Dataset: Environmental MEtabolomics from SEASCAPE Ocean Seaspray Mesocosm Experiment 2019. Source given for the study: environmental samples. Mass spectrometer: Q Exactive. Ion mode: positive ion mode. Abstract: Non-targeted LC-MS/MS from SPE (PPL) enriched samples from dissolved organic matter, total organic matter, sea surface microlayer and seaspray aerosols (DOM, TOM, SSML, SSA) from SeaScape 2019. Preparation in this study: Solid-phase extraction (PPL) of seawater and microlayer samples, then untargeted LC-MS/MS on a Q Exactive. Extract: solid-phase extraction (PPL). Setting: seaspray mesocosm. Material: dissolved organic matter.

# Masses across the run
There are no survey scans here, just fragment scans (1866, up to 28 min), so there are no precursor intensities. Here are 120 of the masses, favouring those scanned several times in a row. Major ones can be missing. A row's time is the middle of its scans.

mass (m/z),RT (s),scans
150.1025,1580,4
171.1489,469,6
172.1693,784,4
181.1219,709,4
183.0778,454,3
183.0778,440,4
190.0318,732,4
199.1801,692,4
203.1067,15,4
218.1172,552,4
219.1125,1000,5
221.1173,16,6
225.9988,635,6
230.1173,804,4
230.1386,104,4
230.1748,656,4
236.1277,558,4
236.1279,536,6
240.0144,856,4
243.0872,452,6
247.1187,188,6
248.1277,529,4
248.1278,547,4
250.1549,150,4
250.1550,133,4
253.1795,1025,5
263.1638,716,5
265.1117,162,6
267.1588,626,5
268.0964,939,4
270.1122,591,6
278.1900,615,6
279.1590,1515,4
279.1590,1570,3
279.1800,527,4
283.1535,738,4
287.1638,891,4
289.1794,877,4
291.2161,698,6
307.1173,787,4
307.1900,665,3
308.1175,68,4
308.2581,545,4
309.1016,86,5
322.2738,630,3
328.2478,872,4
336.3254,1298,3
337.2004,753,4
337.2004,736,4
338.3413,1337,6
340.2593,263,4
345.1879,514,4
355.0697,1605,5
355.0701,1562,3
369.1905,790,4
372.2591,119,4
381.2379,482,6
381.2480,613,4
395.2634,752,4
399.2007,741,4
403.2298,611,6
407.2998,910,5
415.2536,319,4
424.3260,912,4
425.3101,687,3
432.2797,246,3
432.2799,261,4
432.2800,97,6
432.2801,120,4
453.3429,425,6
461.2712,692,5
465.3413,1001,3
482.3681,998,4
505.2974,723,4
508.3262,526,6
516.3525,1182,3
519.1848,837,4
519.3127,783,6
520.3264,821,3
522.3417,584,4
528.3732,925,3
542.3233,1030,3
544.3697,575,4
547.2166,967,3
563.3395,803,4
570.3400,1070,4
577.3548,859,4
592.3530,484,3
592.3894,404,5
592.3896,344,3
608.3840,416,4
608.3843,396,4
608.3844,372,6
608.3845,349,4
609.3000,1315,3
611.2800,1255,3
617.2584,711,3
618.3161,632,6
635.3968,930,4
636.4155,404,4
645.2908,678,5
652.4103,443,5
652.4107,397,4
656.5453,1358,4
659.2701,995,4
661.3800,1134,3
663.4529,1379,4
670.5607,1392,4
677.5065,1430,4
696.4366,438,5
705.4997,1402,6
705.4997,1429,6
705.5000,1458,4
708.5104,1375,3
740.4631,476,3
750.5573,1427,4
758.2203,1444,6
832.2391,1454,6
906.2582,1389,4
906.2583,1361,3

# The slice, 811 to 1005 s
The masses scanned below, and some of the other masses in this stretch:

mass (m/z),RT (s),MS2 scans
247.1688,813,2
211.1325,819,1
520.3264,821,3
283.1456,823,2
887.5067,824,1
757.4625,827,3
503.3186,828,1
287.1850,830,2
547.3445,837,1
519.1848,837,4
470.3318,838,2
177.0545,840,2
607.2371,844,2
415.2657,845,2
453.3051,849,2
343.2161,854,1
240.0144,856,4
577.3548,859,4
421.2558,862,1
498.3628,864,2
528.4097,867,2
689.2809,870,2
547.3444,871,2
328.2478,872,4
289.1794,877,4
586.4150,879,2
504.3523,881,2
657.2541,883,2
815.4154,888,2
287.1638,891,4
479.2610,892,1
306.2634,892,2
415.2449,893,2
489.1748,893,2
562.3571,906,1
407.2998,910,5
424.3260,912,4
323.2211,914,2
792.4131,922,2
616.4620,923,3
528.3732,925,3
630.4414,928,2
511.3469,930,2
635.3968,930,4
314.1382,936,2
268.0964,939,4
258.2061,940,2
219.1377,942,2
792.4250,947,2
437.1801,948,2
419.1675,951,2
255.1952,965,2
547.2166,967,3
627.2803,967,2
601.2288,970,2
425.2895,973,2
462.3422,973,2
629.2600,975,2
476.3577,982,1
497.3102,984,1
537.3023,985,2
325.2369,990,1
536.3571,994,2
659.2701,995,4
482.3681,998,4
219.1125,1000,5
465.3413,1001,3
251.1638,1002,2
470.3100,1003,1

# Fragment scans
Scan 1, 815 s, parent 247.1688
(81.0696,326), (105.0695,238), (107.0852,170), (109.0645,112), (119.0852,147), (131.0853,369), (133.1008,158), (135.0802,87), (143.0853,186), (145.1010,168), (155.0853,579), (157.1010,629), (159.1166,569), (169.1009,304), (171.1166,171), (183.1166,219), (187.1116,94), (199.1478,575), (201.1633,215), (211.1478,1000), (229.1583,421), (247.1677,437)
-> Ion formula C16H23O2+; adduct and structure open. (p = 0.99).
Peak formulas, by exact mass:
  81.0696 = C6H9+
  105.0695 = C8H9+
  107.0852 = C8H11+
  109.0645 = C7H9O+
  119.0852 = C9H11+
  131.0853 = C10H11+
  133.1008 = C10H13+
  135.0802 = C9H11O+
  143.0853 = C11H11+
  145.1010 = C11H13+
  157.1010 = C12H13+ (loss of C4H10O2)
  159.1166 = C12H15+ (loss of C4H8O2)
  169.1009 = C13H13+
  171.1166 = C13H15+ (loss of C3H8O2)
  183.1166 = C14H15+
  187.1116 = C13H15O+ (loss of C3H8O)
  199.1478 = C15H19+ (loss of CH4O2)
  201.1633 = C15H21+ (loss of CH2O2)
  211.1478 = C16H19+ (loss of 2 H2O)
  229.1583 = C16H21O+ (loss of H2O)
  247.1677 = C16H23O2+ (precursor)

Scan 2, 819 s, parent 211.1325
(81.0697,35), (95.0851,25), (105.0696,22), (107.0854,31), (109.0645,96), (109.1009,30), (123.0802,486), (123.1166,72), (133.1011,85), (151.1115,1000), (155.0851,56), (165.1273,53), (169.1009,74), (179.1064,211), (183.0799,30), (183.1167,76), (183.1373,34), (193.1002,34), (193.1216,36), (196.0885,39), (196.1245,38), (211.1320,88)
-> Ion formula C12H19O3+; adduct and structure open. (p = 1.00).
Peak formulas, by exact mass:
  109.0645 = C7H9O+
  123.0802 = C8H11O+ (loss of C4H8O2)
  123.1166 = C9H15+ (loss of C3H4O3)
  133.1011 = C10H13+ (loss of C2H6O3)
  151.1115 = C10H15O+ (loss of C2H4O2)
  165.1273 = C11H17O+ (loss of CH2O2)
  179.1064 = C11H15O2+ (loss of CH4O)
  211.1320 = C12H19O3+ (precursor)

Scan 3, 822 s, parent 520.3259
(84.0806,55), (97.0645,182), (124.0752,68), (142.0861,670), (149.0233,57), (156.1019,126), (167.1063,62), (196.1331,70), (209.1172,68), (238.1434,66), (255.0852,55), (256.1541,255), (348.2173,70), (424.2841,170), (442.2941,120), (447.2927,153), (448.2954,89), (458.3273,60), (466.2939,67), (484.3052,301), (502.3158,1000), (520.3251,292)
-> Ion formula C29H46NO7+; adduct and structure open. (p = 0.93).
Peak formulas, by exact mass:
  84.0806 = C5H10N+
  97.0645 = C6H9O+
  124.0752 = C7H10NO+
  142.0861 = C7H12NO2+
  149.0233 = C8H5O3+
  156.1019 = C8H14NO2+
  167.1063 = C10H15O2+
  196.1331 = C11H18NO2+
  209.1172 = C12H17O3+
  238.1434 = C13H20NO3+
  255.0852 = C12H15O6+
  256.1541 = C13H22NO4+
  348.2173 = C20H30NO4+
  424.2841 = C27H38NO3+
  442.2941 = C27H40NO4+ (loss of C2H6O3)
  466.2939 = C29H40NO4+ (loss of 3 H2O)
  484.3052 = C29H42NO5+ (loss of 2 H2O)
  502.3158 = C29H44NO6+ (loss of H2O)
  520.3251 = C29H46NO7+ (precursor)

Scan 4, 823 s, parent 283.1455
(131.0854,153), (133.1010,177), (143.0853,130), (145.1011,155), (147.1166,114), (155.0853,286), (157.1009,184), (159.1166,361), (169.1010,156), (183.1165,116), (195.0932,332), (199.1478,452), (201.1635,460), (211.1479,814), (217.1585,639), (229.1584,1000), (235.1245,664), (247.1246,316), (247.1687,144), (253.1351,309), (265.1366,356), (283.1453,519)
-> Tentative composition C16H24ClO2+. (p = 0.59).
Peak formulas, by exact mass:
  131.0854 = C10H11+
  133.1010 = C10H13+
  143.0853 = C11H11+
  145.1011 = C11H13+
  147.1166 = C11H15+
  155.0853 = C12H11+
  159.1166 = C12H15+
  169.1010 = C13H13+
  183.1165 = C14H15+
  195.0932 = C12H16Cl+ (loss of C4H8O2)
  199.1478 = C15H19+
  201.1635 = C15H21+ (loss of CH3ClO2)
  211.1479 = C16H19+
  217.1585 = C15H21O+ (loss of CH3ClO)
  229.1584 = C16H21O+
  235.1245 = C15H20Cl+ (loss of CH4O2)
  247.1246 = C16H20Cl+ (loss of 2 H2O)
  247.1687 = C16H23O2+ (loss of HCl)
  253.1351 = C15H22ClO+ (loss of CH2O)
  283.1453 = C16H24ClO2+ (precursor)

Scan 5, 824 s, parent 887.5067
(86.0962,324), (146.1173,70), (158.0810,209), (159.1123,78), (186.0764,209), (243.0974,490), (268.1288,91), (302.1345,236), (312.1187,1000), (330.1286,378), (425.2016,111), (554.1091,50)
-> By mass alone: 159.1123 C7H15N2O2+, 158.0810 C7H12NO3+, 146.1173 C7H16NO2+, 86.0962 C5H12N+.

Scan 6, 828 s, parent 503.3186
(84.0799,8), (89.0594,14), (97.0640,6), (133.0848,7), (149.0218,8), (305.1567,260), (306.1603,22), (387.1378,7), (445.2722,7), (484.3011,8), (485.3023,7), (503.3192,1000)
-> C24H48NaO9+; most likely C24H48O9 as [M+Na]+. No structure assigned. Another ion of the same compound would help confirm this. (p = 0.80).
Peak formulas, by exact mass:
  89.0594 = C4H9O2+
  305.1567 = C12H26NaO7+
  503.3192 = C24H48NaO9+ (precursor)

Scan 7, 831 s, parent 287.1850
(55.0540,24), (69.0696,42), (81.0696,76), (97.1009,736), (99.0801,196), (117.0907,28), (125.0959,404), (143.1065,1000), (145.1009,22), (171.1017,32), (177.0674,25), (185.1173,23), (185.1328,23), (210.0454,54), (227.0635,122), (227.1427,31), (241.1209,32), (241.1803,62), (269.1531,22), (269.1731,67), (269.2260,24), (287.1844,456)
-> Ion formula C15H27O5+; adduct and structure open. (p = 1.00).
Peak formulas, by exact mass:
  69.0696 = C5H9+
  81.0696 = C6H9+
  97.1009 = C7H13+
  99.0801 = C6H11O+
  125.0959 = C8H13O+
  143.1065 = C8H15O2+
  241.1803 = C14H25O3+ (loss of CH2O2)
  287.1844 = C15H27O5+ (precursor)

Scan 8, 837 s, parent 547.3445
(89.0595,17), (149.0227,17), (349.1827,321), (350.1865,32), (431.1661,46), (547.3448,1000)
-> C26H52NaO10+; most likely C26H52O10 as [M+Na]+. No structure assigned. Another ion of the same compound would help confirm this. (p = 0.82).
Peak formulas, by exact mass:
  89.0595 = C4H9O2+
  149.0227 = C8H5O3+
  349.1827 = C14H30NaO8+
  547.3448 = C26H52NaO10+ (precursor)

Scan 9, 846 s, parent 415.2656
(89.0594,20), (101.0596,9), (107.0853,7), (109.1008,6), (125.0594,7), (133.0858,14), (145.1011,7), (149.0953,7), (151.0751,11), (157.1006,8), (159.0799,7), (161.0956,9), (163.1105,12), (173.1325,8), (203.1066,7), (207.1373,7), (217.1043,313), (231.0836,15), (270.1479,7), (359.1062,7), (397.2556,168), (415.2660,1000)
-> C20H40NaO7+; most likely C20H40O7 as [M+Na]+. No structure assigned. (p = 0.75).
Peak formulas, by exact mass:
  89.0594 = C4H9O2+
  133.0858 = C6H13O3+
  217.1043 = C8H18NaO5+
  231.0836 = C8H16NaO6+
  397.2556 = C20H38NaO6+ (loss of H2O)
  415.2660 = C20H40NaO7+ (precursor)

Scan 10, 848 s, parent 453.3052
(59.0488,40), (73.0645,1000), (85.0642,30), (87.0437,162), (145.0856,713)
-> Tentative composition C22H45O9+. Another ion of the same compound would help confirm this. (p = 0.68).
Peak formulas, by exact mass:
  73.0645 = C4H9O+
  87.0437 = C4H7O2+
  145.0856 = C7H13O3+

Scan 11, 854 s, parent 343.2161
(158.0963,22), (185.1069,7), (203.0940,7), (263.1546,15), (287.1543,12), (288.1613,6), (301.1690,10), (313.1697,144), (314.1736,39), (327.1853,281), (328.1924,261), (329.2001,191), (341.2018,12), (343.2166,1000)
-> Ion formula C24H27N2+; adduct and structure open. (p = 0.99).
Peak formulas, by exact mass:
  158.0963 = C11H12N+
  263.1546 = C18H19N2+ (loss of C6H8)
  287.1543 = C20H19N2+ (loss of C4H8)
  313.1697 = C22H21N2+ (loss of C2H6)
  327.1853 = C23H23N2+ (loss of CH4)
  328.1924 = C23H24N2+•
  329.2001 = C23H25N2+ (loss of CH2)
  343.2166 = C24H27N2+ (precursor)

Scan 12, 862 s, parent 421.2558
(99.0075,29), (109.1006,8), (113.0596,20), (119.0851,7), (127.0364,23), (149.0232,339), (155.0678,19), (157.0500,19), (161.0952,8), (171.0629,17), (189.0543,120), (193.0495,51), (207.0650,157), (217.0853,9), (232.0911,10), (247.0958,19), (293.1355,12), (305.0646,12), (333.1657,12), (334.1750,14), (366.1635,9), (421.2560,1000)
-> Tentative formulas, best first: C22H38NaO6+ 0.13. By mass alone: 113.0596 C6H9O2+, 99.0075 C4H3O3+.

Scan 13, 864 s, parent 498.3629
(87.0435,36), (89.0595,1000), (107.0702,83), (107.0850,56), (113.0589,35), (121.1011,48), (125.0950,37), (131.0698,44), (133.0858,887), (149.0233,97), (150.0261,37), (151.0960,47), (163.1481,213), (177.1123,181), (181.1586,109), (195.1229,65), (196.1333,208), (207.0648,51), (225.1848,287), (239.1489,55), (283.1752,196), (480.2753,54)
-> Tentative composition C24H52NO9+. (p = 0.90).
Peak formulas, by exact mass:
  89.0595 = C4H9O2+
  107.0702 = C4H11O3+
  107.0850 = C8H11+
  121.1011 = C9H13+
  131.0698 = C6H11O3+
  133.0858 = C6H13O3+
  149.0233 = C8H5O3+
  151.0960 = C6H15O4+
  163.1481 = C12H19+
  177.1123 = C8H17O4+
  181.1586 = C12H21O+
  195.1229 = C8H19O5+
  196.1333 = C11H18NO2+
  207.0648 = C11H11O4+
  225.1848 = C14H25O2+
  239.1489 = C10H23O6+
  283.1752 = C12H27O7+

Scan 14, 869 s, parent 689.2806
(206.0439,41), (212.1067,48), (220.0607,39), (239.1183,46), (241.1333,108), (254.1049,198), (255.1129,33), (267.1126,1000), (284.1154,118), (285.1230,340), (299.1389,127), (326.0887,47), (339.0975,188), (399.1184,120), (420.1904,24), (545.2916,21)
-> Tentative composition C36H41N4O10+. (p = 0.69).
Peak formulas, by exact mass:
  206.0439 = C10H8NO4+
  212.1067 = C14H14NO+
  239.1183 = C15H15N2O+
  241.1333 = C15H17N2O+
  254.1049 = C15H14N2O2+•
  267.1126 = C16H15N2O2+
  284.1154 = C16H16N2O3+•
  285.1230 = C16H17N2O3+
  299.1389 = C17H19N2O3+
  339.0975 = C18H15N2O5+
  399.1184 = C20H19N2O7+

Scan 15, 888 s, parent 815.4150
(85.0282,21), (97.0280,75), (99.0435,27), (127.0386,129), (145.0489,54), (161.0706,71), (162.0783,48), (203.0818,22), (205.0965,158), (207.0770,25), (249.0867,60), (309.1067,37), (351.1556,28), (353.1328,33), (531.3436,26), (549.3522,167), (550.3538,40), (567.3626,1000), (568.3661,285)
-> By mass alone: 127.0386 C6H7O3+, 97.0280 C5H5O2+.

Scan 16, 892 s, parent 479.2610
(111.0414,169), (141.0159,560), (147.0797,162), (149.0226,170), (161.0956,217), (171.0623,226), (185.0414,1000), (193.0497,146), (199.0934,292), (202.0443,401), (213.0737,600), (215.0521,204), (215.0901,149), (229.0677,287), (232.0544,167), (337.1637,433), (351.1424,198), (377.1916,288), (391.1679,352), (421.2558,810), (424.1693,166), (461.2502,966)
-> C24H40NaO8+; most likely C24H40O8 as [M+Na]+. No structure assigned. (p = 0.71).
Peak formulas, by exact mass:
  111.0414 = C4H8NaO2+
  141.0159 = C4H6NaO4+
  147.0797 = C10H11O+
  149.0226 = C8H5O3+
  161.0956 = C11H13O+
  171.0623 = C6H12NaO4+
  185.0414 = C6H10NaO5+
  193.0497 = C10H9O4+
  199.0934 = C8H16NaO4+
  213.0737 = C8H14NaO5+
  215.0521 = C7H12NaO6+
  215.0901 = C10H15O5+
  229.0677 = C8H14NaO6+
  337.1637 = C18H25O6+
  377.1916 = C19H30NaO6+
  421.2558 = C22H38NaO6+ (loss of C2H2O2)
  461.2502 = C24H38NaO7+ (loss of H2O)

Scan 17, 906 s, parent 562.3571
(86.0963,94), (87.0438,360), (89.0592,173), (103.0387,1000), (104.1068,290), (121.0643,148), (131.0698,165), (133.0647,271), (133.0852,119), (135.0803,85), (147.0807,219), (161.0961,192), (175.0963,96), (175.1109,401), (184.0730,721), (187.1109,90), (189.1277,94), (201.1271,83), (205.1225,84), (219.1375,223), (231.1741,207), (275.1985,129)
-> By mass alone: 135.0803 C9H11O+, 133.0852 C6H13O3+, 131.0698 C6H11O3+, 121.0643 C8H9O+, 104.1068 C5H14NO+, 103.0387 C4H7O3+, 89.0592 C4H9O2+, 87.0438 C4H7O2+, 86.0963 C5H12N+.

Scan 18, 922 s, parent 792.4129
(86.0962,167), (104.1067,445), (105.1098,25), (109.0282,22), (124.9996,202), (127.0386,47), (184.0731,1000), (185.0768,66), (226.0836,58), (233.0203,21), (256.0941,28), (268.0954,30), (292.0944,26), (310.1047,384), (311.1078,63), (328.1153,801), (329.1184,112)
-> By mass alone: 104.1067 C5H14NO+, 86.0962 C5H12N+.

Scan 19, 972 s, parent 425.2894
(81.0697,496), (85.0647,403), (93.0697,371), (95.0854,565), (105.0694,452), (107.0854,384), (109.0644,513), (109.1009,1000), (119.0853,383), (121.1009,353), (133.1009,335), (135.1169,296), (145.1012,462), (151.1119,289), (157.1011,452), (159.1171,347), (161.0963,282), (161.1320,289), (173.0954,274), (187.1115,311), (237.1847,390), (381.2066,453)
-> Tentative composition C24H41O6+. (p = 0.64).
Peak formulas, by exact mass:
  81.0697 = C6H9+
  85.0647 = C5H9O+
  93.0697 = C7H9+
  95.0854 = C7H11+
  105.0694 = C8H9+
  107.0854 = C8H11+
  109.0644 = C7H9O+
  109.1009 = C8H13+
  119.0853 = C9H11+
  121.1009 = C9H13+
  133.1009 = C10H13+
  135.1169 = C10H15+
  145.1012 = C11H13+
  151.1119 = C10H15O+
  157.1011 = C12H13+
  159.1171 = C12H15+
  161.0963 = C11H13O+
  161.1320 = C12H17+
  173.0954 = C12H13O+
  187.1115 = C13H15O+
  237.1847 = C15H25O2+

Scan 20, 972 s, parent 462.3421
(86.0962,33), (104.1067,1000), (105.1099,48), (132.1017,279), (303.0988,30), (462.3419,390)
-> [M+H]+ of C24H47NO7; a weak lead is LDGCC 14:0, CCCCCCCCCCCCCC(=O)OCC(O)COC(OCC[N+](C)(C)C)C(=O)[O-] or something close to it. (p = 0.63).
Peak formulas, by exact mass:
  104.1067 = C5H14NO+
  132.1017 = C6H14NO2+
  462.3419 = C24H48NO7+ (precursor)

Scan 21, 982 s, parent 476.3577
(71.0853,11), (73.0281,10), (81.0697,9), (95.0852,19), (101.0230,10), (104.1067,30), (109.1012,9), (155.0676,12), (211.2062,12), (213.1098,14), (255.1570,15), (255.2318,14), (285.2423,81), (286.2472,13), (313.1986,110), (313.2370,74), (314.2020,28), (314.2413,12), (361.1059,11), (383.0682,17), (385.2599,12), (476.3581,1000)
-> By mass alone: 109.1012 C8H13+, 104.1067 C5H14NO+, 101.0230 C4H5O3+, 95.0852 C7H11+, 81.0697 C6H9+, 73.0281 C3H5O2+, 71.0853 C5H11+.

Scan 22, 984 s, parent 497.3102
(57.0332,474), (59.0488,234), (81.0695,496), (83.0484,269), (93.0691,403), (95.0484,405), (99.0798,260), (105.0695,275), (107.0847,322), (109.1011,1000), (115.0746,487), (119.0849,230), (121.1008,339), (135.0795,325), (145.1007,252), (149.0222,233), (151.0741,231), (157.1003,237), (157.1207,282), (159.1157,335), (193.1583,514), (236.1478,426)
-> Tentative composition C27H45O8+. (p = 0.81).
Peak formulas, by exact mass:
  57.0332 = C3H5O+
  59.0488 = C3H7O+
  81.0695 = C6H9+
  83.0484 = C5H7O+
  93.0691 = C7H9+
  95.0484 = C6H7O+
  99.0798 = C6H11O+
  105.0695 = C8H9+
  107.0847 = C8H11+
  109.1011 = C8H13+
  115.0746 = C6H11O2+
  119.0849 = C9H11+
  121.1008 = C9H13+
  135.0795 = C9H11O+
  145.1007 = C11H13+
  149.0222 = C8H5O3+
  151.0741 = C9H11O2+
  157.1003 = C12H13+
  159.1157 = C12H15+
  193.1583 = C13H21O+

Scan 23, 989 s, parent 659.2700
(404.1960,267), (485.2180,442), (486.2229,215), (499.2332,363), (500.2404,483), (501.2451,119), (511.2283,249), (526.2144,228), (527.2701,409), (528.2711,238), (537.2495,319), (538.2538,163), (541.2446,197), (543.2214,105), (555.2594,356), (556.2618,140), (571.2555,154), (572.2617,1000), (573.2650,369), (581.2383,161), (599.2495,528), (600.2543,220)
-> C35H39N4O9+; most likely C35H38N4O9 as [M+H]+. No structure assigned. (p = 0.76).
Peak formulas, by exact mass:
  404.1960 = C24H26N3O3+
  485.2180 = C28H29N4O4+
  528.2711 = C31H36N4O4+•
  537.2495 = C32H33N4O4+
  538.2538 = C29H36N3O7+
  543.2214 = C30H31N4O6+
  581.2383 = C33H33N4O6+ (loss of C2H6O3)
  599.2495 = C33H35N4O7+ (loss of C2H4O2)

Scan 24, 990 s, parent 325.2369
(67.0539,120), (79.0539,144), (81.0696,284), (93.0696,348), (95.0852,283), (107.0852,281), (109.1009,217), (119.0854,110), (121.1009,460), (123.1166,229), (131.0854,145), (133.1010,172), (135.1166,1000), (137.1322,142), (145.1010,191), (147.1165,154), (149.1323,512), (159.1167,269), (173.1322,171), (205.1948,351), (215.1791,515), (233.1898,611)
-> Likely the lipid MG 16:3 (C19H32O4, [M+H]+). (p = 0.88).
Peak formulas, by exact mass:
  67.0539 = C5H7+
  79.0539 = C6H7+
  81.0696 = C6H9+
  93.0696 = C7H9+
  95.0852 = C7H11+
  107.0852 = C8H11+
  109.1009 = C8H13+
  119.0854 = C9H11+
  121.1009 = C9H13+
  123.1166 = C9H15+
  131.0854 = C10H11+
  133.1010 = C10H13+
  135.1166 = C10H15+
  137.1322 = C10H17+
  145.1010 = C11H13+
  147.1165 = C11H15+
  149.1323 = C11H17+
  159.1167 = C12H15+
  173.1322 = C13H17+
  205.1948 = C15H25+
  215.1791 = C16H23+
  233.1898 = C16H25O+ (loss of C3H8O3)

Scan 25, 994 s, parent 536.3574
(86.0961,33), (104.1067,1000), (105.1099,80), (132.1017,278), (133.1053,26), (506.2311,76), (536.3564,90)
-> Tentative formulas, best first: C30H50NO7+ 0.77. If C30H50NO7+: fragments: 132.1017 C6H14NO2+, 104.1067 C5H14NO+.

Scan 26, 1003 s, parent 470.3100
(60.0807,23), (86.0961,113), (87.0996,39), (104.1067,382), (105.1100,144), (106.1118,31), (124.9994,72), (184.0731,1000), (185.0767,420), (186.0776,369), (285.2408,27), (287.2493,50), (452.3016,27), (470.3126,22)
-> By mass alone: 104.1067 C5H14NO+, 86.0961 C5H12N+.

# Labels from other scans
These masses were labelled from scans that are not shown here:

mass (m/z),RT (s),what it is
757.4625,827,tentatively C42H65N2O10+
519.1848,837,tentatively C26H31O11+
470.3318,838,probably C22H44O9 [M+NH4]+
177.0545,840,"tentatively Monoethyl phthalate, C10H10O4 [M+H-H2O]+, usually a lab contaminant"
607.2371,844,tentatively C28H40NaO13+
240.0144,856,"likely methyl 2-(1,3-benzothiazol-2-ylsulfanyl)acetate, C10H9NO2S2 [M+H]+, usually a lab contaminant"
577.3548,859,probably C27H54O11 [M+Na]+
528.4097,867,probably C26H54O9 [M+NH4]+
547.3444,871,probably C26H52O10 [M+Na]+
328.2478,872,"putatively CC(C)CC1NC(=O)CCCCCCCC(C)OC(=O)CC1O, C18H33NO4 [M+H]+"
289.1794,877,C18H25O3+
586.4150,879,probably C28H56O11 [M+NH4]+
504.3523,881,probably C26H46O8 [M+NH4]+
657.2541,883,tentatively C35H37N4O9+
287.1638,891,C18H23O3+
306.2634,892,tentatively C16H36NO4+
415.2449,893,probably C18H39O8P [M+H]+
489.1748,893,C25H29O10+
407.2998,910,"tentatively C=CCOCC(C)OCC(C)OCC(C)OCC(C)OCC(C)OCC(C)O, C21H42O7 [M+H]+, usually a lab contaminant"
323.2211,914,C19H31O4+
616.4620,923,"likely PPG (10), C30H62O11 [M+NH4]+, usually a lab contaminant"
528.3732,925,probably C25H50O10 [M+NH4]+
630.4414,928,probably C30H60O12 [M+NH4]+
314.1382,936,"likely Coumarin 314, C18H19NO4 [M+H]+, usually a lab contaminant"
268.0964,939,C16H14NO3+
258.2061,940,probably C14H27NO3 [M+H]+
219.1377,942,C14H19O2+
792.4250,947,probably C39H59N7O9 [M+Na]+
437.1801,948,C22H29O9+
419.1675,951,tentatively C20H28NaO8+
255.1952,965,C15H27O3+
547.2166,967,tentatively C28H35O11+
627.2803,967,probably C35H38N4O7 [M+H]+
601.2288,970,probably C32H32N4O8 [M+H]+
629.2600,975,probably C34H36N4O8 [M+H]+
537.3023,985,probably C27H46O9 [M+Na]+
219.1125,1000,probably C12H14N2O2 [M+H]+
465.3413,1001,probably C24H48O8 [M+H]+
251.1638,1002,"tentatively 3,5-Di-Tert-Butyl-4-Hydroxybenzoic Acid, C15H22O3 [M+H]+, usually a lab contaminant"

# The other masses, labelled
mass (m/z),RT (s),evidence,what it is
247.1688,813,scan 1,C16H23O2+
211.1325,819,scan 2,C12H19O3+
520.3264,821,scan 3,C29H46NO7+
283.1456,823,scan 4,tentatively C16H24ClO2+
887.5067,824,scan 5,unlabelled
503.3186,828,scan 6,probably C24H48O9 [M+Na]+
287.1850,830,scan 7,C15H27O5+
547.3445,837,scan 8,probably C26H52O10 [M+Na]+
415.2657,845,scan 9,probably C20H40O7 [M+Na]+
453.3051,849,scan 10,tentatively C22H45O9+
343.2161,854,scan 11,C24H27N2+
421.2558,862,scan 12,unlabelled
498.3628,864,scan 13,tentatively C24H52NO9+
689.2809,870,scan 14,tentatively C36H41N4O10+
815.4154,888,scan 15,unlabelled
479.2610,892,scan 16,probably C24H40O8 [M+Na]+
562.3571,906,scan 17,unlabelled
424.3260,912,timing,"probably [M+NH4]+ of the molecule that gives 407.2998 (tentatively C=CCOCC(C)OCC(C)OCC(C)OCC(C)OCC(C)OCC(C)O), usually a lab contaminant"
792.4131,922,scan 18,unlabelled
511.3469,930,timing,probably [M+H]+ of the molecule that gives 528.3732 (C25H50O10)
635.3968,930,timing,probably [M+Na]+ of the molecule that gives 630.4414 (C30H60O12)
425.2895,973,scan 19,tentatively C24H41O6+
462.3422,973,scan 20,"tentatively LDGCC 14:0 or an isomer, C24H47NO7 [M+H]+"
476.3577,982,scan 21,unlabelled
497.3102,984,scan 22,tentatively C27H45O8+
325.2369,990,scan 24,"likely MG 16:3, C19H32O4 [M+H]+"
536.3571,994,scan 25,unlabelled
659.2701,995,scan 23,probably C35H38N4O9 [M+H]+
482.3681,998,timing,probably [M+NH4]+ of the molecule that gives 465.3413 (C24H48O8)
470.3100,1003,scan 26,unlabelled

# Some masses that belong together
- At 910 s, 2 masses probably come from one molecule, tentatively C=CCOCC(C)OCC(C)OCC(C)OCC(C)OCC(C)OCC(C)O (C21H42O7), usually a lab contaminant: 407.2998 [M+H]+ and 424.3260 [M+NH4]+.
- At 925 s, 2 masses probably come from one molecule, C25H50O10: 528.3732 [M+NH4]+ and 511.3469 [M+H]+.
- At 928 s, 2 masses probably come from one molecule, C30H60O12: 630.4414 [M+NH4]+ and 635.3968 [M+Na]+.
- At 1001 s, 2 masses probably come from one molecule, C24H48O8: 465.3413 [M+H]+ and 482.3681 [M+NH4]+.